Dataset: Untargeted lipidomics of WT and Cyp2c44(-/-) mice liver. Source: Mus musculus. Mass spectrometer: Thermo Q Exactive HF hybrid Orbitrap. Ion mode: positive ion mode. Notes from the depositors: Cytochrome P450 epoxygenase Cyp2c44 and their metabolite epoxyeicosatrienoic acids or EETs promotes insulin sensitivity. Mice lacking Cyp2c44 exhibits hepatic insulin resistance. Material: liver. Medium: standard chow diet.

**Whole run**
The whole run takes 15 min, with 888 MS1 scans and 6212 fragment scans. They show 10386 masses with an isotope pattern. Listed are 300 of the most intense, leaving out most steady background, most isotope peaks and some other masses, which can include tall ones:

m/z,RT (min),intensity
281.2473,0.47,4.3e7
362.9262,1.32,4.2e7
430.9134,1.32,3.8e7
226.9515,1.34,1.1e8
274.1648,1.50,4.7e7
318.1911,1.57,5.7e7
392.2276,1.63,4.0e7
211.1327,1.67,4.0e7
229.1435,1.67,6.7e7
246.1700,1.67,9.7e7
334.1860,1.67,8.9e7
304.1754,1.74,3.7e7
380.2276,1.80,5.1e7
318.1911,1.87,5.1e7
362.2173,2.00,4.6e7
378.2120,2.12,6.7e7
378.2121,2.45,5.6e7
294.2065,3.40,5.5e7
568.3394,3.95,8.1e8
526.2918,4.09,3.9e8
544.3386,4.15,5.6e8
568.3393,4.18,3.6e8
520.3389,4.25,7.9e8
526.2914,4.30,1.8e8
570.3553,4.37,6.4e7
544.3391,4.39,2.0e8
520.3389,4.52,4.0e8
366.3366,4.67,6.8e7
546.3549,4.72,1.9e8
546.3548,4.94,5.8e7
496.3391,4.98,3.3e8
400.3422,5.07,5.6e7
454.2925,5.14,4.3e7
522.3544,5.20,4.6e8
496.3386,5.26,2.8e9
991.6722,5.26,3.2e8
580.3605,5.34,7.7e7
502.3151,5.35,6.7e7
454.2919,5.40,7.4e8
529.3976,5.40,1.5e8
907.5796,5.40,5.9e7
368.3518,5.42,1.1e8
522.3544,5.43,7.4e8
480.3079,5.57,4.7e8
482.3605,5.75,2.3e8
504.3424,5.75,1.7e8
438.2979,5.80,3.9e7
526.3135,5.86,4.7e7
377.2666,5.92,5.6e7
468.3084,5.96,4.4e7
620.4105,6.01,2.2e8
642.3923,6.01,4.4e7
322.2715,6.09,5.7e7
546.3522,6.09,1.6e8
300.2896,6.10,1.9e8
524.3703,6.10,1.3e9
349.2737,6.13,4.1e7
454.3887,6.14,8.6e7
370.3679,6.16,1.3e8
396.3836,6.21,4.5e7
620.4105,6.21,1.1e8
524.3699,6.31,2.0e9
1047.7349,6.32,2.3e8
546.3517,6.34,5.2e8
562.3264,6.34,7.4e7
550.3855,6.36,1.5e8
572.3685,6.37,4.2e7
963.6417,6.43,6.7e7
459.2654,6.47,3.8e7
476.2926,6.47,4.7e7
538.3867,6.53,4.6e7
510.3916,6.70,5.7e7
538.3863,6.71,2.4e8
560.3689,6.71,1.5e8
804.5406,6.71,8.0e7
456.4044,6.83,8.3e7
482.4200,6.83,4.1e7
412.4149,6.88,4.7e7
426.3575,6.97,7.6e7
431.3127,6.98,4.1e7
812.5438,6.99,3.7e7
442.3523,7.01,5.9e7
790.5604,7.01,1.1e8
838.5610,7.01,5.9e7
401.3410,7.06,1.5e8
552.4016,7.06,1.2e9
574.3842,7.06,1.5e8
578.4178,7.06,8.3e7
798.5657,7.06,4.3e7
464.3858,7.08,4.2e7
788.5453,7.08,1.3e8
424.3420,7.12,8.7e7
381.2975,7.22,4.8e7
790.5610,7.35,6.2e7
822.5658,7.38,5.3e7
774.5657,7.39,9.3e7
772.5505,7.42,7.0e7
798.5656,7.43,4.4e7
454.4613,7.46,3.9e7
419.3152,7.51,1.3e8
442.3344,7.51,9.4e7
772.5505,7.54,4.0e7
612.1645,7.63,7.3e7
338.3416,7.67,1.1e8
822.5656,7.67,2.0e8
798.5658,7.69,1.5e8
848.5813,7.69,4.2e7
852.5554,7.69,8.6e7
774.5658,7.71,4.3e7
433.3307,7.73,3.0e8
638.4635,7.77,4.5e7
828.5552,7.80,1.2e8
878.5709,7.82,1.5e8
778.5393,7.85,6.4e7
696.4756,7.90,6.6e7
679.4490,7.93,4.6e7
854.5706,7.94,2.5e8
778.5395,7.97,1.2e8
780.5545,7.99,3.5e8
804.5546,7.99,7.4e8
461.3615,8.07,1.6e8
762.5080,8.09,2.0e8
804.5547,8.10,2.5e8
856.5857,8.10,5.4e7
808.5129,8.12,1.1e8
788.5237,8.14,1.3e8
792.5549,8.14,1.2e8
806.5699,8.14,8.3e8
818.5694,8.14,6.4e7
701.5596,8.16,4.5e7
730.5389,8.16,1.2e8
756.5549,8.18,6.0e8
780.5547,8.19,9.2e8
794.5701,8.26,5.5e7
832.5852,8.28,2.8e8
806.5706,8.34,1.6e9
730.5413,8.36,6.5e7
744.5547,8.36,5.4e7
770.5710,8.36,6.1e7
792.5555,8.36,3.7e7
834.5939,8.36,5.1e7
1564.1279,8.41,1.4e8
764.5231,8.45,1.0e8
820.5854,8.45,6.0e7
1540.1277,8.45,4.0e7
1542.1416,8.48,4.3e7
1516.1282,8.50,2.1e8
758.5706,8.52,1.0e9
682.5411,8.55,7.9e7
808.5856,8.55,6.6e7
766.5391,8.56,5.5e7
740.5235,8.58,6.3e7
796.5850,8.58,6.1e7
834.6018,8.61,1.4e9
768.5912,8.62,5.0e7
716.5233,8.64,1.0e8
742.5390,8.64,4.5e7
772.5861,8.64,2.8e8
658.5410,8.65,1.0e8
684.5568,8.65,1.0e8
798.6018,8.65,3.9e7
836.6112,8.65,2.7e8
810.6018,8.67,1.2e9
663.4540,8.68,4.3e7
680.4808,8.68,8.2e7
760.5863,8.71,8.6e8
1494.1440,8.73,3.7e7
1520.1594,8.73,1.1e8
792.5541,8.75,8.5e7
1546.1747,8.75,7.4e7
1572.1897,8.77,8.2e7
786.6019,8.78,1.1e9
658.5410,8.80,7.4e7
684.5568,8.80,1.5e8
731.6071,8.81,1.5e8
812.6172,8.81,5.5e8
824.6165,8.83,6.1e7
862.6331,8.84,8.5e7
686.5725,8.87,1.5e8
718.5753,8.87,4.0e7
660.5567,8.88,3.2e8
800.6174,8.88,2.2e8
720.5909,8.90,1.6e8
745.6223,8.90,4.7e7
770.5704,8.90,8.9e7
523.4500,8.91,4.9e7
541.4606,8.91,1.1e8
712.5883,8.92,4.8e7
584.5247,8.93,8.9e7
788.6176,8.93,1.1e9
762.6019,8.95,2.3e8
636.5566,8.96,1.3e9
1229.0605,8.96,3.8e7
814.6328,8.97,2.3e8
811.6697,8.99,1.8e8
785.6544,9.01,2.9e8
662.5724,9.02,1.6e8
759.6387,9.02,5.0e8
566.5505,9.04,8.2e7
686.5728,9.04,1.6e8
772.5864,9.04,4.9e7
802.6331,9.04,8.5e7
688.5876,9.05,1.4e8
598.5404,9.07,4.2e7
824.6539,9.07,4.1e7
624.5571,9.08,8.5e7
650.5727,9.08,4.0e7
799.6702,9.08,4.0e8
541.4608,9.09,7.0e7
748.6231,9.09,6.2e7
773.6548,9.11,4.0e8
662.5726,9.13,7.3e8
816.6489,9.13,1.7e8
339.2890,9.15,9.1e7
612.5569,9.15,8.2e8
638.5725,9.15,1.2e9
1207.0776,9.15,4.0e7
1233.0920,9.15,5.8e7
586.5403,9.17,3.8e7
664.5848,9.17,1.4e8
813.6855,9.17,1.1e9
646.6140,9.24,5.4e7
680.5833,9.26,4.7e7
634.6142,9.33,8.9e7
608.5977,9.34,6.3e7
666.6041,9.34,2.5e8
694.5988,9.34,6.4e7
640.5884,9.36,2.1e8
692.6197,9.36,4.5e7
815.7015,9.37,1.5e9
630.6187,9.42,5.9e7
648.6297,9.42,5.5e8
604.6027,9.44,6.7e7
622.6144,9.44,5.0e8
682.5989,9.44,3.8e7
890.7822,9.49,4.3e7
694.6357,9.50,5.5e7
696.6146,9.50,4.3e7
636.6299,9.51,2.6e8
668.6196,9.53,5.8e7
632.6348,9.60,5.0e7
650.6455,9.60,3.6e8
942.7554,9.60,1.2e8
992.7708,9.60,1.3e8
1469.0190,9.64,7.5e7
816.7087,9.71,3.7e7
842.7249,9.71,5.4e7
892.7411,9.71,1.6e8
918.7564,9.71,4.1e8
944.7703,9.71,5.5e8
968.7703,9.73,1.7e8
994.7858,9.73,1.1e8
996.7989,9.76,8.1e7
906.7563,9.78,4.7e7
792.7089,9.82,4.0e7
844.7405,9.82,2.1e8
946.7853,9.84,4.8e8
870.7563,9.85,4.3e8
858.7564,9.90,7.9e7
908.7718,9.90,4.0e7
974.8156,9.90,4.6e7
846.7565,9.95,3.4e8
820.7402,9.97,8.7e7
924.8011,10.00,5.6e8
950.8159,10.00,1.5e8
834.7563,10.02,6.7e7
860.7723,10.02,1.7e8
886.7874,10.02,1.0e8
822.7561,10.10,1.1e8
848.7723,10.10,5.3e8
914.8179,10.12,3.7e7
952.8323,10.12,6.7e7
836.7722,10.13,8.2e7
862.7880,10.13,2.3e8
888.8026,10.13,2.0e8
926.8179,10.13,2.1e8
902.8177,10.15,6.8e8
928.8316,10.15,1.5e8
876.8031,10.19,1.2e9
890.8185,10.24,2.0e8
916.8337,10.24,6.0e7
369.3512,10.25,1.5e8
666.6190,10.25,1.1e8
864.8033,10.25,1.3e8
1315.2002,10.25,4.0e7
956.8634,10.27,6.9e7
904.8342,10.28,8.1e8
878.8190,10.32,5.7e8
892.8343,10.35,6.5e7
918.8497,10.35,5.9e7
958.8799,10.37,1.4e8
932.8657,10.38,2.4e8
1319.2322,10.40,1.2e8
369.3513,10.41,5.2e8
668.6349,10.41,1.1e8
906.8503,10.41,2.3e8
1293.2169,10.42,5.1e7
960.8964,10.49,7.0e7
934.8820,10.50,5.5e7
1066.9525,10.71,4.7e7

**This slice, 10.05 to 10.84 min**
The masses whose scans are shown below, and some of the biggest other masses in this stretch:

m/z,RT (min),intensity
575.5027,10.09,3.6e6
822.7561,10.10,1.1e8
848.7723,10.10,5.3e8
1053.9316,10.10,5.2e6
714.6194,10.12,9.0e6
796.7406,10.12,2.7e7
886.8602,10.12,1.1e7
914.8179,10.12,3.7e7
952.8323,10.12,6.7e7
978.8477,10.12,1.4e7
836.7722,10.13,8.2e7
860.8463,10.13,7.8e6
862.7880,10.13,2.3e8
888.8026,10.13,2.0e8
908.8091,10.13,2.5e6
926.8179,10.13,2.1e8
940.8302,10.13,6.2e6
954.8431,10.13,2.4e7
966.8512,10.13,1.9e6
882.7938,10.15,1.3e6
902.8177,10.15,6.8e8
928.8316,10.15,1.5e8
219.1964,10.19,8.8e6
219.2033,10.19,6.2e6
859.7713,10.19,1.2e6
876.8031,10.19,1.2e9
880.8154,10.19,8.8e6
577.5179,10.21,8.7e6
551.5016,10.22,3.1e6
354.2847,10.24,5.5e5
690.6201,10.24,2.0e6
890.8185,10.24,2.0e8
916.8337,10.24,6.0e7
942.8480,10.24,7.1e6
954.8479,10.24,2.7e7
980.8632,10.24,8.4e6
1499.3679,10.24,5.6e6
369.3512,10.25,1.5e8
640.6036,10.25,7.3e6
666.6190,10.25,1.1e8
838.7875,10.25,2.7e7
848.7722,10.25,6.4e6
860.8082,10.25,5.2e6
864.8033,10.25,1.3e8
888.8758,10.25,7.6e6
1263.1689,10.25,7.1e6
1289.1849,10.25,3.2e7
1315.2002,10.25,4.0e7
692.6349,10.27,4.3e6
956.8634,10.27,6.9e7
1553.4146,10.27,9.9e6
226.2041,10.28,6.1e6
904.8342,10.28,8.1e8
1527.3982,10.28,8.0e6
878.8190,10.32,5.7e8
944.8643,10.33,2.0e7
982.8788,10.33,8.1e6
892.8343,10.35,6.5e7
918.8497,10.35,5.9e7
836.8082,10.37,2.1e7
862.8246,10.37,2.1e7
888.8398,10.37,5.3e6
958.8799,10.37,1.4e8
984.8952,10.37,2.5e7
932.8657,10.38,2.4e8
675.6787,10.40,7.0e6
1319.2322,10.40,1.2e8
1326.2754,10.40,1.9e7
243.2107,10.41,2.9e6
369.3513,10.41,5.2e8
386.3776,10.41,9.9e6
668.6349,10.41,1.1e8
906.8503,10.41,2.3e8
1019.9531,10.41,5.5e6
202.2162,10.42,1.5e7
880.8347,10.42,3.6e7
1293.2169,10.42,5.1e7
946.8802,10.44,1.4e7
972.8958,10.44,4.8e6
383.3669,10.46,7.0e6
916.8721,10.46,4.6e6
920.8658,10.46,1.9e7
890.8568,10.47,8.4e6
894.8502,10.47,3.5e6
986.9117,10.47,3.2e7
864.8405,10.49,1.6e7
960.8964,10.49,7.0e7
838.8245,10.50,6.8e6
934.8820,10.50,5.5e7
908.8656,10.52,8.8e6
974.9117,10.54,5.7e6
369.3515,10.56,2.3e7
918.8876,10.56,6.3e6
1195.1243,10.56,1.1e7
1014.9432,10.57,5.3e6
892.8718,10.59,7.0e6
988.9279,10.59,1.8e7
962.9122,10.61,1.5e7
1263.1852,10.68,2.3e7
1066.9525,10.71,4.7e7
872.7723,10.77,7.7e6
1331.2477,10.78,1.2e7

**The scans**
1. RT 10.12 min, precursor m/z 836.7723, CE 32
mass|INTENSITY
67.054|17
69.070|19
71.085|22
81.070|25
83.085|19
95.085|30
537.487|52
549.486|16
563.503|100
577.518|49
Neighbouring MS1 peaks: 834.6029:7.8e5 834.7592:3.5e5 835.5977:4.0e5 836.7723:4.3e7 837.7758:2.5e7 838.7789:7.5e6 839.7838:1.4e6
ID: Lipid: TG 49:1 (C52H98O6, [M+NH4]+).
Fragment ions: 67.054: C5H7+; 69.070: C5H9+; 71.085: C5H11+; 81.070: C6H9+; 83.085: C6H11+; 95.085: C7H11+; 537.487: C34H65O4+; 549.486: C35H65O4+; 563.503: C36H67O4+; 577.518: C37H69O4+

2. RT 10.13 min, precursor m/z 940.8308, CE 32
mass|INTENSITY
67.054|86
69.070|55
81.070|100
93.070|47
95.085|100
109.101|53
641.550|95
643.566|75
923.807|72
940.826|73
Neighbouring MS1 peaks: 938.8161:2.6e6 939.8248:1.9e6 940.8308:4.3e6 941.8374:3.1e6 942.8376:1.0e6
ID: Lipid: TG 57:5 (C60H106O6, [M+NH4]+).
Fragment ions: 67.054: C5H7+; 69.070: C5H9+; 81.070: C6H9+; 93.070: C7H9+; 95.085: C7H11+; 109.101: C8H13+; 641.550: C42H73O4+; 643.566: C42H75O4+; 923.807: C60H107O6+ (NH3 lost); 940.826: C60H110NO6+ precursor

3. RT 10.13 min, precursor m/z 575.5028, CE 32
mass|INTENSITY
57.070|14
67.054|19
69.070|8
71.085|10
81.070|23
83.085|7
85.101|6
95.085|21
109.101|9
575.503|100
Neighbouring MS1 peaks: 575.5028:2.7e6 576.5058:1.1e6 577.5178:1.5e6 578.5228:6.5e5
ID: The ion is C37H67O4+. Likely class: Glycerolipids.
Fragment ions: 57.070: C4H9+; 67.054: C5H7+; 69.070: C5H9+; 71.085: C5H11+; 81.070: C6H9+; 83.085: C6H11+; 85.101: C6H13+; 95.085: C7H11+; 109.101: C8H13+; 575.503: C37H67O4+ precursor

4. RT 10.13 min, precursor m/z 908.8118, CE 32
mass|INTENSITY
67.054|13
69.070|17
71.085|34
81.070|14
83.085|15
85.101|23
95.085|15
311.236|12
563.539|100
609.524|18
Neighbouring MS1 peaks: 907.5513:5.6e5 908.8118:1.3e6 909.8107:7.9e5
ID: C59H106NO5+; most likely C59H102O5 as [M+NH4]+. No structure assigned. Likely class: Glycerolipids.
Fragment ions: 67.054: C5H7+; 69.070: C5H9+; 71.085: C5H11+; 81.070: C6H9+; 83.085: C6H11+; 85.101: C6H13+; 95.085: C7H11+; 311.236: C22H31O+; 563.539: C37H71O3+; 609.524: C41H69O3+

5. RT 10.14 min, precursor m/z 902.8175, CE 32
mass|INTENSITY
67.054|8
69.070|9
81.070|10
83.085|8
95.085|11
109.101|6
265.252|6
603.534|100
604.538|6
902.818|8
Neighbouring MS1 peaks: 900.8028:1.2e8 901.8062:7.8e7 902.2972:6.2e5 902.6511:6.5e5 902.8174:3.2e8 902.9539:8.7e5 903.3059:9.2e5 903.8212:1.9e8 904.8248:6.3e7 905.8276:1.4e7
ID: triacylglycerol; TG 54:3; C57H104O6; [M+NH4]+.
Fragment ions: 67.054: C5H7+; 69.070: C5H9+; 81.070: C6H9+; 83.085: C6H11+; 95.085: C7H11+; 109.101: C8H13+; 265.252: C18H33O+; 603.534: C39H71O4+; 902.818: C57H108NO6+ precursor

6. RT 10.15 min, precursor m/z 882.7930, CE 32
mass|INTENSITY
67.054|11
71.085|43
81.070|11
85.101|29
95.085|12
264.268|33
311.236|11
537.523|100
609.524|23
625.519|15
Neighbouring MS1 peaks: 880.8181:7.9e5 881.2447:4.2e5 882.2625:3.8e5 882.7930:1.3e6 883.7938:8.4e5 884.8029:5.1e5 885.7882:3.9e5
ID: The ion is C57H104NO5+.
Fragment ions: 67.054: C5H7+; 71.085: C5H11+; 81.070: C6H9+; 85.101: C6H13+; 95.085: C7H11+; 264.268: C18H34N+; 311.236: C22H31O+; 537.523: C35H69O3+; 609.524: C41H69O3+; 625.519: C41H69O4+

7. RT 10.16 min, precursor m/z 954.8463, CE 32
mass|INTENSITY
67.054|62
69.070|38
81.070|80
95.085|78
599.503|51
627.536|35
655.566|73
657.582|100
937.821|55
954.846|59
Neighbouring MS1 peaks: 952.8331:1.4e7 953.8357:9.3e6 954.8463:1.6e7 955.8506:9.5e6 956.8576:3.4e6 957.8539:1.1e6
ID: Lipid: TG 58:5 (C61H108O6, [M+NH4]+).
Fragment ions: 67.054: C5H7+; 69.070: C5H9+; 81.070: C6H9+; 95.085: C7H11+; 599.503: C39H67O4+; 627.536: C41H71O4+; 655.566: C43H75O4+; 657.582: C43H77O4+; 937.821: C61H109O6+ (NH3 lost); 954.846: C61H112NO6+ precursor

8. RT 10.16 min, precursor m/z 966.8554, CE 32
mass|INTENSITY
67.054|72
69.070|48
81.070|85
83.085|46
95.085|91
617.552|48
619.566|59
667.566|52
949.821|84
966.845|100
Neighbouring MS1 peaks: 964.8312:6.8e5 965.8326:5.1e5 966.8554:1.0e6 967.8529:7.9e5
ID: The ion is C62H112NO6+. Likely class: Glycerolipids.
Fragment ions: 67.054: C5H7+; 69.070: C5H9+; 81.070: C6H9+; 83.085: C6H11+; 95.085: C7H11+; 619.566: C40H75O4+; 667.566: C44H75O4+; 949.821: C62H109O6+ (NH3 lost); 966.845: C62H112NO6+ precursor

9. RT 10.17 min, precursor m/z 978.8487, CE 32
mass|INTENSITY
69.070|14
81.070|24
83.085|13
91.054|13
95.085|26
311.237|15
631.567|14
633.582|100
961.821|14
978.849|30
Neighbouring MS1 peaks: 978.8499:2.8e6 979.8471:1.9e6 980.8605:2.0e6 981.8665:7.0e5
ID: [M+NH4]+ of TG 60:7, C63H108O6 (rule-based lipid annotation). Only the total of carbons and double bonds is known.
Fragment ions: 69.070: C5H9+; 81.070: C6H9+; 83.085: C6H11+; 91.054: C7H7+; 95.085: C7H11+; 311.237: C22H31O+; 631.567: C41H75O4+; 633.582: C41H77O4+; 961.821: C63H109O6+ (NH3 lost); 978.849: C63H112NO6+ precursor

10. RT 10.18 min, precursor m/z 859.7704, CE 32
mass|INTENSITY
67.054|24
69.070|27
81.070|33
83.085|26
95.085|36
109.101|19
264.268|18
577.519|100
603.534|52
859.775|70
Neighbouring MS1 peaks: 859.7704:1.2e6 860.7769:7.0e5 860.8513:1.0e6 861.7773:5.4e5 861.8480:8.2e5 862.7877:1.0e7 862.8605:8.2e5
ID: C55H103O6+; most likely C55H102O6 as [M+H]+. No structure assigned. Likely class: Glycerolipids.
Fragment ions: 67.054: C5H7+; 69.070: C5H9+; 81.070: C6H9+; 83.085: C6H11+; 95.085: C7H11+; 109.101: C8H13+; 577.519: C37H69O4+; 603.534: C39H71O4+; 859.775: C55H103O6+ precursor

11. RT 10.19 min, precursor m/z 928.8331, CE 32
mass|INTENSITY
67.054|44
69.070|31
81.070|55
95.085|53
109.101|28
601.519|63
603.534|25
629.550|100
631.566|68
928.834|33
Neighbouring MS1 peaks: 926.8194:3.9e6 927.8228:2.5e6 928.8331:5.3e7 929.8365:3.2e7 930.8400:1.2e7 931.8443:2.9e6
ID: triacylglycerol; TG 56:4; C59H106O6; [M+NH4]+.
Fragment ions: 67.054: C5H7+; 69.070: C5H9+; 81.070: C6H9+; 95.085: C7H11+; 109.101: C8H13+; 601.519: C39H69O4+; 603.534: C39H71O4+; 629.550: C41H73O4+; 631.566: C41H75O4+; 928.834: C59H110NO6+ precursor

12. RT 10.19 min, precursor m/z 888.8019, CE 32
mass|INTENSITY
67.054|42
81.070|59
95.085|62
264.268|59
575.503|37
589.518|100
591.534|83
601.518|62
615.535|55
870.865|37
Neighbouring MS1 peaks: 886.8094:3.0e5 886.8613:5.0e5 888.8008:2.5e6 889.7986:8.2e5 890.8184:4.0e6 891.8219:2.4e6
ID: The ion is C56H106NO6+.
Fragment ions: 67.054: C5H7+; 81.070: C6H9+; 95.085: C7H11+; 264.268: C18H34N+; 575.503: C37H67O4+; 589.518: C38H69O4+; 591.534: C38H71O4+; 601.518: C39H69O4+; 615.535: C40H71O4+

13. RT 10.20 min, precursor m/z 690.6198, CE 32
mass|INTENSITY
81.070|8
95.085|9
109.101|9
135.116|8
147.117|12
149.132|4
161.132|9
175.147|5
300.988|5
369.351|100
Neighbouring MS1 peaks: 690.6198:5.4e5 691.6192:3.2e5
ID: Level 3: CE 20:4 | C47H76O2 | [M+NH4]+. Double-bond position and branching are not determined.
Fragment ions: 81.070: C6H9+; 95.085: C7H11+; 109.101: C8H13+; 135.116: C10H15+; 147.117: C11H15+; 149.132: C11H17+; 161.132: C12H17+; 175.147: C13H19+; 369.351: C27H45+

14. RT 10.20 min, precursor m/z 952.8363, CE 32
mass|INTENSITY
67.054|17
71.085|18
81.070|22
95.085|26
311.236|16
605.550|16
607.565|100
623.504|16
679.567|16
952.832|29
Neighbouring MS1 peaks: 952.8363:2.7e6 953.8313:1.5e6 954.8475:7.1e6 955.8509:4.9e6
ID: [M+NH4]+ of TG 58:6, C61H106O6 (rule-based lipid annotation).
Fragment ions: 67.054: C5H7+; 71.085: C5H11+; 81.070: C6H9+; 95.085: C7H11+; 311.236: C22H31O+; 605.550: C39H73O4+; 607.565: C39H75O4+; 623.504: C41H67O4+; 679.567: C45H75O4+; 952.832: C61H110NO6+ precursor

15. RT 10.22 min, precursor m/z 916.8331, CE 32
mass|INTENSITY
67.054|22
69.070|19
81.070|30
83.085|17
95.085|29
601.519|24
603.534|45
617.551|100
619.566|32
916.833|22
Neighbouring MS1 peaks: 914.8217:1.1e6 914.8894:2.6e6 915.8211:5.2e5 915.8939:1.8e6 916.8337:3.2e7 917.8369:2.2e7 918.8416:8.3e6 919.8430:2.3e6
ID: [M+NH4]+ of TG 55:3, C58H106O6 (rule-based lipid annotation).
Fragment ions: 67.054: C5H7+; 69.070: C5H9+; 81.070: C6H9+; 83.085: C6H11+; 95.085: C7H11+; 601.519: C39H69O4+; 603.534: C39H71O4+; 617.551: C40H73O4+; 619.566: C40H75O4+; 916.833: C58H110NO6+ precursor

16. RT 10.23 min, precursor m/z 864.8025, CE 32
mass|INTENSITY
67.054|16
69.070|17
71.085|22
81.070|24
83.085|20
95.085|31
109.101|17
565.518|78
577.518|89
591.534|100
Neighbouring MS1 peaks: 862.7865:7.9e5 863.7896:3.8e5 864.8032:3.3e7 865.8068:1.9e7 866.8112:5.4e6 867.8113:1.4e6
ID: triacylglycerol; TG 51:1; C54H102O6; [M+NH4]+.
Fragment ions: 67.054: C5H7+; 69.070: C5H9+; 71.085: C5H11+; 81.070: C6H9+; 83.085: C6H11+; 95.085: C7H11+; 109.101: C8H13+; 565.518: C36H69O4+; 577.518: C37H69O4+; 591.534: C38H71O4+

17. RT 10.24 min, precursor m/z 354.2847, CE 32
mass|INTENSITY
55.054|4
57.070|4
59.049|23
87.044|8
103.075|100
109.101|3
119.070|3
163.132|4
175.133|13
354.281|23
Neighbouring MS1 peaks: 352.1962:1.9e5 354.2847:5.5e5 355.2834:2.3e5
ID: C17H40NO6+; most likely C17H36O6 as [M+NH4]+. No structure assigned. Likely class: Organooxygen compounds.
Chance of each structure for C17H36O6 [M+NH4]+: CCCCOCCOCCOCOCCOCCOCCCC: 42%; not listed: 58%
Fragment ions: 59.049: C3H7O+; 87.044: C4H7O2+; 103.075: C5H11O2+; 175.133: C9H19O3+; 354.281: C17H40NO6+ precursor

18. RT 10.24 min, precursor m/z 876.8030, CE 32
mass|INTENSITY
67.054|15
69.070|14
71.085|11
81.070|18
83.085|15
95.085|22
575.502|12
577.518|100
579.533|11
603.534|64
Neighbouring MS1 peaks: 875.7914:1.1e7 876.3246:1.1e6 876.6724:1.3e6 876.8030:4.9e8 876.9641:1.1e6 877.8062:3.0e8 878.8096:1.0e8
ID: Lipid: TG 52:2 (C55H102O6, [M+NH4]+).
Fragment ions: 67.054: C5H7+; 69.070: C5H9+; 71.085: C5H11+; 81.070: C6H9+; 83.085: C6H11+; 95.085: C7H11+; 575.502: C37H67O4+; 577.518: C37H69O4+; 579.533: C37H71O4+; 603.534: C39H71O4+

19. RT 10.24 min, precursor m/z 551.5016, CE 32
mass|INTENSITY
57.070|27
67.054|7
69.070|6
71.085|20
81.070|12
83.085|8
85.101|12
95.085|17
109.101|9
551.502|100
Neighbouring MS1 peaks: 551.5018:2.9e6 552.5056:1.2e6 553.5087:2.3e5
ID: The ion is C35H67O4+. Likely class: Glycerolipids.
Fragment ions: 57.070: C4H9+; 67.054: C5H7+; 69.070: C5H9+; 71.085: C5H11+; 81.070: C6H9+; 83.085: C6H11+; 85.101: C6H13+; 95.085: C7H11+; 109.101: C8H13+; 551.502: C35H67O4+ precursor

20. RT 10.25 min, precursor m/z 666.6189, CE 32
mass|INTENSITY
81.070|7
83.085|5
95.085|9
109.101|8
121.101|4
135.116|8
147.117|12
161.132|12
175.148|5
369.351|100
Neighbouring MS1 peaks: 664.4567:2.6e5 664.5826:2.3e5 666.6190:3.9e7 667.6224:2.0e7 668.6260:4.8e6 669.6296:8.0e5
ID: cholesteryl ester; CE 18:2; C45H76O2; [M+NH4]+.
Fragment ions: 81.070: C6H9+; 83.085: C6H11+; 95.085: C7H11+; 109.101: C8H13+; 135.116: C10H15+; 147.117: C11H15+; 161.132: C12H17+; 175.148: C13H19+; 369.351: C27H45+

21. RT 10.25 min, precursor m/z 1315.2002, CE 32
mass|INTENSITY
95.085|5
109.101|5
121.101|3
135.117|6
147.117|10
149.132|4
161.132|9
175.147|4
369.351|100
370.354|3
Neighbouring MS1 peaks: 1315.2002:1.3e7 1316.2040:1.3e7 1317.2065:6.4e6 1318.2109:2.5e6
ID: Comes out with scan 20, and the two masses fit one molecule, C45H76O2, as [M+NH4]+ there and [2M+NH4]+ here. [2M+NH4]+ of CE 18:2, C45H76O2. Another ion of the same compound would help confirm this.
Fragment ions: 95.085: C7H11+; 109.101: C8H13+; 135.117: C10H15+; 147.117: C11H15+; 161.132: C12H17+; 175.147: C13H19+; 369.351: C27H45+

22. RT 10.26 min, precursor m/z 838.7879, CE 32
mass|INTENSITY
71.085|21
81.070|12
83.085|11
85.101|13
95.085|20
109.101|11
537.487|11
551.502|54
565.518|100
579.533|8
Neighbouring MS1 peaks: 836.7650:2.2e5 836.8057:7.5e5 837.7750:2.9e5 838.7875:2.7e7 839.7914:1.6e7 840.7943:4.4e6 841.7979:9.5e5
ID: triacylglycerol; TG 49:0; C52H100O6; [M+NH4]+.
Fragment ions: 71.085: C5H11+; 81.070: C6H9+; 83.085: C6H11+; 85.101: C6H13+; 95.085: C7H11+; 109.101: C8H13+; 537.487: C34H65O4+; 551.502: C35H67O4+; 565.518: C36H69O4+; 579.533: C37H71O4+

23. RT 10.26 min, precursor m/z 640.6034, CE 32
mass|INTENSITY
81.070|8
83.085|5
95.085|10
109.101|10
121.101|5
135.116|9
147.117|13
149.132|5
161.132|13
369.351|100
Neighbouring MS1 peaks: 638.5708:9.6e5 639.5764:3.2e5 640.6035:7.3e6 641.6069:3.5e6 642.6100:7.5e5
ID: [M+NH4]+ of CE 16:1, C43H74O2 (rule-based lipid annotation).
Fragment ions: 81.070: C6H9+; 83.085: C6H11+; 95.085: C7H11+; 109.101: C8H13+; 135.116: C10H15+; 147.117: C11H15+; 149.132: C11H17+; 161.132: C12H17+; 369.351: C27H45+

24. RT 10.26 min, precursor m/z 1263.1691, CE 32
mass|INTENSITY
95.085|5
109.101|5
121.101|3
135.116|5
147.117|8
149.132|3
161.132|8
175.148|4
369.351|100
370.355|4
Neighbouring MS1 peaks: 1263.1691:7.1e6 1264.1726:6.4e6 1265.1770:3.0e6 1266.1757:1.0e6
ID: Appears at about the same time as scan 23, and the two masses fit one molecule, C43H74O2, as [M+NH4]+ there and [2M+NH4]+ here. [2M+NH4]+ of CE 16:1, C43H74O2. Another ion of the same compound would help confirm this.
Fragment ions: 95.085: C7H11+; 109.101: C8H13+; 135.116: C10H15+; 147.117: C11H15+; 161.132: C12H17+; 175.148: C13H19+; 369.351: C27H45+

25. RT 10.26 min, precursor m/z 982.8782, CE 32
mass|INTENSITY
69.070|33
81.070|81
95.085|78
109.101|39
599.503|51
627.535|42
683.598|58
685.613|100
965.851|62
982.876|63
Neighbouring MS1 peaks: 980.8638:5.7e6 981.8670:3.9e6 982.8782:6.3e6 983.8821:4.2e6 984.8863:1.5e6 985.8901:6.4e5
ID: triacylglycerol; TG 60:5; C63H112O6; [M+NH4]+. Sum composition; the individual chains are not resolved.
Fragment ions: 69.070: C5H9+; 81.070: C6H9+; 95.085: C7H11+; 109.101: C8H13+; 599.503: C39H67O4+; 627.535: C41H71O4+; 683.598: C45H79O4+; 685.613: C45H81O4+; 965.851: C63H113O6+ (NH3 lost); 982.876: C63H116NO6+ precursor

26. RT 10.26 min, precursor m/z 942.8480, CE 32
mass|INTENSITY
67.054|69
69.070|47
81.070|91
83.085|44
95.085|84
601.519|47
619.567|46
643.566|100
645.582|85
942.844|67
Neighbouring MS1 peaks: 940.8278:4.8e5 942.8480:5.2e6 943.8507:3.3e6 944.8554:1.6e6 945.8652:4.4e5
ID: triacylglycerol; TG 57:4; C60H108O6; [M+NH4]+. Sum composition; the individual chains are not resolved.
Fragment ions: 67.054: C5H7+; 69.070: C5H9+; 81.070: C6H9+; 83.085: C6H11+; 95.085: C7H11+; 601.519: C39H69O4+; 619.567: C40H75O4+; 643.566: C42H75O4+; 645.582: C42H77O4+; 942.844: C60H112NO6+ precursor

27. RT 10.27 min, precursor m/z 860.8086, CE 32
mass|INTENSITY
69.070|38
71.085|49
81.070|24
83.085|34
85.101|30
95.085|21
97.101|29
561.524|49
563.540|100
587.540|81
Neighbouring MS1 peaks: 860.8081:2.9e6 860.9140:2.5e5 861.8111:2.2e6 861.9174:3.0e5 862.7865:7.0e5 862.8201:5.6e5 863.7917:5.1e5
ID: C55H106NO5+; most likely C55H102O5 as [M+NH4]+. No structure assigned. Likely class: Glycerolipids.
Fragment ions: 69.070: C5H9+; 71.085: C5H11+; 81.070: C6H9+; 83.085: C6H11+; 85.101: C6H13+; 95.085: C7H11+; 97.101: C7H13+; 561.524: C37H69O3+; 563.540: C37H71O3+; 587.540: C39H71O3+

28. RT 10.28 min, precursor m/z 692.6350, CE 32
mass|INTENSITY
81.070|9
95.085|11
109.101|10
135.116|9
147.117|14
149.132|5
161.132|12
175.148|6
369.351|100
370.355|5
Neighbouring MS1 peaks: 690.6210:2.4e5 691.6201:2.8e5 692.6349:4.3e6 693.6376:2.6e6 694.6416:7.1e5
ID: CE 20:3, C47H78O2, [M+NH4]+; cholesteryl ester by its class-specific fragments.
Fragment ions: 81.070: C6H9+; 95.085: C7H11+; 109.101: C8H13+; 135.116: C10H15+; 147.117: C11H15+; 149.132: C11H17+; 161.132: C12H17+; 175.148: C13H19+; 369.351: C27H45+

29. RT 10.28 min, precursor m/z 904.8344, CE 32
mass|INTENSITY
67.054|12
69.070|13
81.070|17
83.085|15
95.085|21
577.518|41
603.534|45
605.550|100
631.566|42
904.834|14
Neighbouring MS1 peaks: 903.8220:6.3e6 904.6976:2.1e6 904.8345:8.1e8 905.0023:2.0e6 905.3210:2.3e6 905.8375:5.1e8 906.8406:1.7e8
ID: Lipid: TG 54:2 (C57H106O6, [M+NH4]+). Sum composition; the individual chains are not resolved.
Fragment ions: 67.054: C5H7+; 69.070: C5H9+; 81.070: C6H9+; 83.085: C6H11+; 95.085: C7H11+; 577.518: C37H69O4+; 603.534: C39H71O4+; 605.550: C39H73O4+; 631.566: C41H75O4+; 904.834: C57H110NO6+ precursor

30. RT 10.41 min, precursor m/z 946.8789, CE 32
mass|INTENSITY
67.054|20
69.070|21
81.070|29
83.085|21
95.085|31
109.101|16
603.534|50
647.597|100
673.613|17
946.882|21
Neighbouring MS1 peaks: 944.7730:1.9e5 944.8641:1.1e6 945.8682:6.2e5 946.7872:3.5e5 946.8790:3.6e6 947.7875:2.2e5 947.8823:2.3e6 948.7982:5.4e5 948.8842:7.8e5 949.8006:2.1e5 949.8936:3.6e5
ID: triacylglycerol; TG 57:2; C60H112O6; [M+NH4]+. Only the total of carbons and double bonds is known.
Fragment ions: 67.054: C5H7+; 69.070: C5H9+; 81.070: C6H9+; 83.085: C6H11+; 95.085: C7H11+; 109.101: C8H13+; 603.534: C39H71O4+; 647.597: C42H79O4+; 673.613: C44H81O4+; 946.882: C60H116NO6+ precursor

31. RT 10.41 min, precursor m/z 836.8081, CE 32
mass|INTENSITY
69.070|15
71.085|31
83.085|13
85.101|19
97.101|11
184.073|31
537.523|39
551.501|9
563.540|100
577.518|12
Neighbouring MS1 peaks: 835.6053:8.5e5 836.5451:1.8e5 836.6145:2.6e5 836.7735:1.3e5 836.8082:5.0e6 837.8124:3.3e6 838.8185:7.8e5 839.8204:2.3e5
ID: Level 4: C53H106NO5+.
Fragment ions: 69.070: C5H9+; 71.085: C5H11+; 83.085: C6H11+; 85.101: C6H13+; 97.101: C7H13+; 537.523: C35H69O3+; 551.501: C35H67O4+; 563.540: C37H71O3+

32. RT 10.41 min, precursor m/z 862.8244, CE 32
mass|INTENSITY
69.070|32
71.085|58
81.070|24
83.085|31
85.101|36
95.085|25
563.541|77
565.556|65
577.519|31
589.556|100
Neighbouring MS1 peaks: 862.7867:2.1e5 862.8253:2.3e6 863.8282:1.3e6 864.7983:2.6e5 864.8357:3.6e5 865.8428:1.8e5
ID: C55H108NO5+; most likely C55H104O5 as [M+NH4]+. No structure assigned.
Fragment ions: 69.070: C5H9+; 71.085: C5H11+; 81.070: C6H9+; 83.085: C6H11+; 85.101: C6H13+; 95.085: C7H11+; 563.541: C37H71O3+; 565.556: C37H73O3+; 577.519: C37H69O4+; 589.556: C39H73O3+

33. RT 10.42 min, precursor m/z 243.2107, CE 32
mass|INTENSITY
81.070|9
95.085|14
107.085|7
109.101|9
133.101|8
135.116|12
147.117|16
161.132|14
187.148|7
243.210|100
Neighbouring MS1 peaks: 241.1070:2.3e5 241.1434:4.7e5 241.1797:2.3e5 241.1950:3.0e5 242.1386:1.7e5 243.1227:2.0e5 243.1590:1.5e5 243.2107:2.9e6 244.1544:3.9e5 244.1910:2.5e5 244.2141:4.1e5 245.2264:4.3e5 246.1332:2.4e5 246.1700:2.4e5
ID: The ion is C18H27+.
Fragment ions: 81.070: C6H9+; 95.085: C7H11+; 107.085: C8H11+; 109.101: C8H13+; 133.101: C10H13+; 135.116: C10H15+; 147.117: C11H15+ (C7H12 lost); 161.132: C12H17+ (C6H10 lost); 187.148: C14H19+ (C4H8 lost); 243.210: C18H27+ precursor

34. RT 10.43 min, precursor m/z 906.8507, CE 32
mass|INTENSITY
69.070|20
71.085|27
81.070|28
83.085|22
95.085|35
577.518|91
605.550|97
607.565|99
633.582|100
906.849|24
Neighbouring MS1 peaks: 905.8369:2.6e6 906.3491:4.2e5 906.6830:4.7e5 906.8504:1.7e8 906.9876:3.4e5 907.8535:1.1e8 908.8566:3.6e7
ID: [M+NH4]+ of TG 54:1, C57H108O6 (rule-based lipid annotation).
Fragment ions: 69.070: C5H9+; 71.085: C5H11+; 81.070: C6H9+; 83.085: C6H11+; 95.085: C7H11+; 577.518: C37H69O4+; 605.550: C39H73O4+; 607.565: C39H75O4+; 633.582: C41H77O4+; 906.849: C57H112NO6+ precursor

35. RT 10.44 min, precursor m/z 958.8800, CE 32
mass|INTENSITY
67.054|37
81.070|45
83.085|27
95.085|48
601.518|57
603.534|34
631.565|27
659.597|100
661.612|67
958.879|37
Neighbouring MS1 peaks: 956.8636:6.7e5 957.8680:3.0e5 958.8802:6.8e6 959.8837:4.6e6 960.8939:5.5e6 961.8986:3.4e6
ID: Lipid: TG 58:3 (C61H112O6, [M+NH4]+).
Fragment ions: 67.054: C5H7+; 81.070: C6H9+; 83.085: C6H11+; 95.085: C7H11+; 601.518: C39H69O4+; 603.534: C39H71O4+; 631.565: C41H75O4+; 659.597: C43H79O4+; 661.612: C43H81O4+; 958.879: C61H116NO6+ precursor

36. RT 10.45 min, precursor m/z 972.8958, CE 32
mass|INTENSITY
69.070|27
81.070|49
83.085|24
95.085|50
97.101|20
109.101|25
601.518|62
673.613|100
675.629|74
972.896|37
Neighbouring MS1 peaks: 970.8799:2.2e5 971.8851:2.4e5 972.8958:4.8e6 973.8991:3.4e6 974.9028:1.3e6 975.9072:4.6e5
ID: Lipid: TG 59:3 (C62H114O6, [M+NH4]+). Sum composition; the individual chains are not resolved.
Fragment ions: 69.070: C5H9+; 81.070: C6H9+; 83.085: C6H11+; 95.085: C7H11+; 97.101: C7H13+; 109.101: C8H13+; 601.518: C39H69O4+; 673.613: C44H81O4+; 675.629: C44H83O4+; 972.896: C62H118NO6+ precursor

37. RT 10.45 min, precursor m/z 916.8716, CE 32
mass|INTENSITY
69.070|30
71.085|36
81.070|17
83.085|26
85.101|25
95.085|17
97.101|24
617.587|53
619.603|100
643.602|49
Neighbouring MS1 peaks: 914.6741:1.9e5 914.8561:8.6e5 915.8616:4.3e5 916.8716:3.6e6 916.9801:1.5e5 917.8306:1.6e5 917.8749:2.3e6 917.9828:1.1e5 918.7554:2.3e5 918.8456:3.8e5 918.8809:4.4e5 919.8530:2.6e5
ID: Best ion formula, uncertain: C59H114NO5+.
Fragment ions: 69.070: C5H9+; 71.085: C5H11+; 81.070: C6H9+; 83.085: C6H11+; 85.101: C6H13+; 95.085: C7H11+; 97.101: C7H13+; 617.587: C41H77O3+; 619.603: C41H79O3+; 643.602: C43H79O3+

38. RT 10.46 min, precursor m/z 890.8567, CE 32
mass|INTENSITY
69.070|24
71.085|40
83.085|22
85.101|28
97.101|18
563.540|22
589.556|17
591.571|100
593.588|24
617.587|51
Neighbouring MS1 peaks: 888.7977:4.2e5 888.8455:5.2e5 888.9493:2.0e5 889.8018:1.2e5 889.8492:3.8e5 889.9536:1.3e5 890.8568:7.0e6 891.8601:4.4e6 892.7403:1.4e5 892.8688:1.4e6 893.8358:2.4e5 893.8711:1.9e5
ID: Best ion formula, uncertain: C57H112NO5+.
Fragment ions: 69.070: C5H9+; 71.085: C5H11+; 83.085: C6H11+; 85.101: C6H13+; 97.101: C7H13+; 563.540: C37H71O3+; 589.556: C39H73O3+; 591.571: C39H75O3+; 593.588: C39H77O3+; 617.587: C41H77O3+

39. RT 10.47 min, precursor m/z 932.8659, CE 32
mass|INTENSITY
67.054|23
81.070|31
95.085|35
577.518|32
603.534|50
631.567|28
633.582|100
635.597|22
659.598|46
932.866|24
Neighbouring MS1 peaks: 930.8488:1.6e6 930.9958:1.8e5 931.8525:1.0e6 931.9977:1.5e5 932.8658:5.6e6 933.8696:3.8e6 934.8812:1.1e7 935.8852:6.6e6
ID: [M+NH4]+ of TG 56:2, C59H110O6 (rule-based lipid annotation).
Fragment ions: 67.054: C5H7+; 81.070: C6H9+; 95.085: C7H11+; 577.518: C37H69O4+; 603.534: C39H71O4+; 631.567: C41H75O4+; 633.582: C41H77O4+; 635.597: C41H79O4+; 659.598: C43H79O4+; 932.866: C59H114NO6+ precursor

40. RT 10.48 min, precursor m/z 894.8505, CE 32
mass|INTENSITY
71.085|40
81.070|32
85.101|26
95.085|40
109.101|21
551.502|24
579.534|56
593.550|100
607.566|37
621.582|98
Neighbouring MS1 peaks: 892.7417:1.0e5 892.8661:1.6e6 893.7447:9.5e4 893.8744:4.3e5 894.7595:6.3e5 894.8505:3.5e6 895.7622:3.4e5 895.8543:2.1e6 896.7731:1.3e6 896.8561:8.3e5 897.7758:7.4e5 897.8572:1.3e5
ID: triacylglycerol; TG 53:0; C56H108O6; [M+NH4]+.
Fragment ions: 71.085: C5H11+; 81.070: C6H9+; 85.101: C6H13+; 95.085: C7H11+; 109.101: C8H13+; 551.502: C35H67O4+; 579.534: C37H71O4+; 593.550: C38H73O4+; 607.566: C39H75O4+; 621.582: C40H77O4+

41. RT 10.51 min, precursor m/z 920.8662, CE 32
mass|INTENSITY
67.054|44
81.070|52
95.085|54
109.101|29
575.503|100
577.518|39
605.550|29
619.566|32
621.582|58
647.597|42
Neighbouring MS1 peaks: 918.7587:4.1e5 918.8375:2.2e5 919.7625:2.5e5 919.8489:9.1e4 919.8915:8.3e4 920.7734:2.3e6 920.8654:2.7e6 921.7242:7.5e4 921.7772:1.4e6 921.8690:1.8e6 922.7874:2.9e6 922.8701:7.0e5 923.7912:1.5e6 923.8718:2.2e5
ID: Level 3: TG 55:1 | C58H110O6 | [M+NH4]+.
Fragment ions: 67.054: C5H7+; 81.070: C6H9+; 95.085: C7H11+; 109.101: C8H13+; 577.518: C37H69O4+; 605.550: C39H73O4+; 619.566: C40H75O4+; 621.582: C40H77O4+; 647.597: C42H79O4+

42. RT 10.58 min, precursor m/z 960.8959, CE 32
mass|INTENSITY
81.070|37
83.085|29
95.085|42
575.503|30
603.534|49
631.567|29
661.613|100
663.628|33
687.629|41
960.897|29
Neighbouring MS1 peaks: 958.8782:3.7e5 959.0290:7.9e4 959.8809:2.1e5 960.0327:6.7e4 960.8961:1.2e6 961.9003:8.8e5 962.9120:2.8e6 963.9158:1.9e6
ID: Lipid: TG 58:2 (C61H114O6, [M+NH4]+). Sum composition; the individual chains are not resolved.
Fragment ions: 81.070: C6H9+; 83.085: C6H11+; 95.085: C7H11+; 575.503: C37H67O4+; 603.534: C39H71O4+; 631.567: C41H75O4+; 661.613: C43H81O4+; 663.628: C43H83O4+; 687.629: C45H83O4+; 960.897: C61H118NO6+ precursor

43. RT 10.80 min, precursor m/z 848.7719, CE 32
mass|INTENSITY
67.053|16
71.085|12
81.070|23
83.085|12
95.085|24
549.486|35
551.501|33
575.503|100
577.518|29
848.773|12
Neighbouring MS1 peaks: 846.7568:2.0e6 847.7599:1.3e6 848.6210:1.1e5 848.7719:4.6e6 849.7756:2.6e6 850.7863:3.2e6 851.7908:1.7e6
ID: [M+NH4]+ of TG 50:2, C53H98O6 (rule-based lipid annotation).
Fragment ions: 67.053: C5H7+; 71.085: C5H11+; 81.070: C6H9+; 83.085: C6H11+; 95.085: C7H11+; 549.486: C35H65O4+; 551.501: C35H67O4+; 575.503: C37H67O4+; 577.518: C37H69O4+; 848.773: C53H102NO6+ precursor

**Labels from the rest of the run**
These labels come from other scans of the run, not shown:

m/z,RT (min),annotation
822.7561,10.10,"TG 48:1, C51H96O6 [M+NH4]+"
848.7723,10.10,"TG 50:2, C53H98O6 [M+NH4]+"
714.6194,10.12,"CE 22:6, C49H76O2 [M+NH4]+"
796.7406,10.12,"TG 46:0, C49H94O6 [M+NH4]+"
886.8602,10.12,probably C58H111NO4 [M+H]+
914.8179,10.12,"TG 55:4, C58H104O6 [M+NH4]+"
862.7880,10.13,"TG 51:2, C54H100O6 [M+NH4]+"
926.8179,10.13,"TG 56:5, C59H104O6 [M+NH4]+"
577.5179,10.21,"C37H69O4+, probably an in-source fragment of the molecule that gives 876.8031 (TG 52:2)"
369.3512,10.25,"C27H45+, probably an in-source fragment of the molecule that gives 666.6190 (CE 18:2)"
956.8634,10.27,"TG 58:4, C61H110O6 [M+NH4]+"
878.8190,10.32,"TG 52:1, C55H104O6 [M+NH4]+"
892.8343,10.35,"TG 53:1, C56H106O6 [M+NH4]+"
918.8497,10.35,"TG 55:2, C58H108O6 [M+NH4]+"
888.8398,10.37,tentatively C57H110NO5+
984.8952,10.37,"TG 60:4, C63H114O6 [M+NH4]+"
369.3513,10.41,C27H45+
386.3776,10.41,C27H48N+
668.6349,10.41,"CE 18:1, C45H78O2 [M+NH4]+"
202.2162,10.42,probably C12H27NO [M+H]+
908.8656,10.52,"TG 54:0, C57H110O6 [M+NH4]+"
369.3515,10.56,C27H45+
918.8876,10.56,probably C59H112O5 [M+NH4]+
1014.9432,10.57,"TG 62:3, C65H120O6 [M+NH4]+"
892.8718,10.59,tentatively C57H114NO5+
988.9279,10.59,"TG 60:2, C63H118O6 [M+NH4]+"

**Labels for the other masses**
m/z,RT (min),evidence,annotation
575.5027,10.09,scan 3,C37H67O4+
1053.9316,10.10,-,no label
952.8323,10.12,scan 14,"TG 58:6, C61H106O6 [M+NH4]+"
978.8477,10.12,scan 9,"TG 60:7, C63H108O6 [M+NH4]+"
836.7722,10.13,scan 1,"TG 49:1, C52H98O6 [M+NH4]+"
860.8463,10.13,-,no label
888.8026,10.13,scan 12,C56H106NO6+
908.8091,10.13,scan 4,probably C59H102O5 [M+NH4]+
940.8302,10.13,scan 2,"TG 57:5, C60H106O6 [M+NH4]+"
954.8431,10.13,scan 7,"TG 58:5, C61H108O6 [M+NH4]+"
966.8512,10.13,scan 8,C62H112NO6+
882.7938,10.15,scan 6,C57H104NO5+
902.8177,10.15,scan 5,"TG 54:3, C57H104O6 [M+NH4]+"
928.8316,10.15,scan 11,"TG 56:4, C59H106O6 [M+NH4]+"
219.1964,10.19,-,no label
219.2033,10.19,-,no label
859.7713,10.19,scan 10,probably C55H102O6 [M+H]+
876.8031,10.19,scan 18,"TG 52:2, C55H102O6 [M+NH4]+"
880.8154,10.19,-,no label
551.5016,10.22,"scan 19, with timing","C35H67O4+, probably an in-source fragment of the molecule that gives 848.7722 (TG 50:2)"
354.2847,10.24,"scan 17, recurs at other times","probably C17H36O6 [M+NH4]+ (perhaps background, or a peak's tail)"
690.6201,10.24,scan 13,"CE 20:4, C47H76O2 [M+NH4]+"
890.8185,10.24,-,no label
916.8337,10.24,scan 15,"TG 55:3, C58H106O6 [M+NH4]+"
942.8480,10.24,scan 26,"TG 57:4, C60H108O6 [M+NH4]+"
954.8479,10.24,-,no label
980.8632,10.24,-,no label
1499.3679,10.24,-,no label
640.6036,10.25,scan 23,"CE 16:1, C43H74O2 [M+NH4]+"
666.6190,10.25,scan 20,"CE 18:2, C45H76O2 [M+NH4]+"
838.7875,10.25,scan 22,"TG 49:0, C52H100O6 [M+NH4]+"
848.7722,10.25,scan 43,"TG 50:2, C53H98O6 [M+NH4]+"
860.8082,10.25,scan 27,probably C55H102O5 [M+NH4]+
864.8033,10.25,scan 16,"TG 51:1, C54H102O6 [M+NH4]+"
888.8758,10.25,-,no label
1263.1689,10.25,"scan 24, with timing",probably [2M+NH4]+ of the molecule that gives 640.6036 (CE 16:1)
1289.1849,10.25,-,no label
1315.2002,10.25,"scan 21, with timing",probably [2M+NH4]+ of the molecule that gives 666.6190 (CE 18:2)
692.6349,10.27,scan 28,"CE 20:3, C47H78O2 [M+NH4]+"
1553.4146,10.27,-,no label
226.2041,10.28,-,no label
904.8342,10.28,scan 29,"TG 54:2, C57H106O6 [M+NH4]+"
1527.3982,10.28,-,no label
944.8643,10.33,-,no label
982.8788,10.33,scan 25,"TG 60:5, C63H112O6 [M+NH4]+"
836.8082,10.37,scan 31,C53H106NO5+
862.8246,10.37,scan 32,probably C55H104O5 [M+NH4]+
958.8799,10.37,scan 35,"TG 58:3, C61H112O6 [M+NH4]+"
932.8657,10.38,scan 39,"TG 56:2, C59H110O6 [M+NH4]+"
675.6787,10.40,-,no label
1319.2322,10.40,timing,probably [2M+NH4]+ of the molecule that gives 668.6349 (CE 18:1)
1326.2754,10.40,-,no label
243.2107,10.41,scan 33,C18H27+
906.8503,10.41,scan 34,"TG 54:1, C57H108O6 [M+NH4]+"
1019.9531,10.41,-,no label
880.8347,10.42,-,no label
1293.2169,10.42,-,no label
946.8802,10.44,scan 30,"TG 57:2, C60H112O6 [M+NH4]+"
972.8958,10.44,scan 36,"TG 59:3, C62H114O6 [M+NH4]+"
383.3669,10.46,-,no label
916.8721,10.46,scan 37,tentatively C59H114NO5+
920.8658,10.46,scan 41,"TG 55:1, C58H110O6 [M+NH4]+"
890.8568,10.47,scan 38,tentatively C57H112NO5+
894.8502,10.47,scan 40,"TG 53:0, C56H108O6 [M+NH4]+"
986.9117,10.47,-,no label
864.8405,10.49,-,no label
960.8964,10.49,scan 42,"TG 58:2, C61H114O6 [M+NH4]+"
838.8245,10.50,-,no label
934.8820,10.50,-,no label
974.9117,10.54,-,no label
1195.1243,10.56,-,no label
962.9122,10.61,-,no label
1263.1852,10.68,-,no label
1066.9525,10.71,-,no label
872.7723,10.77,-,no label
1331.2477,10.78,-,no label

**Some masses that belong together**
- At 10.19 min, 2 masses probably come from one molecule, TG 52:2 (C55H102O6): 876.8031 [M+NH4]+ and 577.5179 fragment.
- At 10.25 min, 3 masses probably come from one molecule, CE 18:2 (C45H76O2): 666.6190 [M+NH4]+, 1315.2002 [2M+NH4]+ and 369.3512 fragment.
- At 10.25 min, 2 masses probably come from one molecule, CE 16:1 (C43H74O2): 640.6036 [M+NH4]+ and 1263.1689 [2M+NH4]+.
- At 10.25 min, 2 masses probably come from one molecule, TG 50:2 (C53H98O6): 848.7722 [M+NH4]+ and 551.5016 fragment.
- At 10.41 min, 2 masses probably come from one molecule, CE 18:1 (C45H78O2): 668.6349 [M+NH4]+ and 1319.2322 [2M+NH4]+.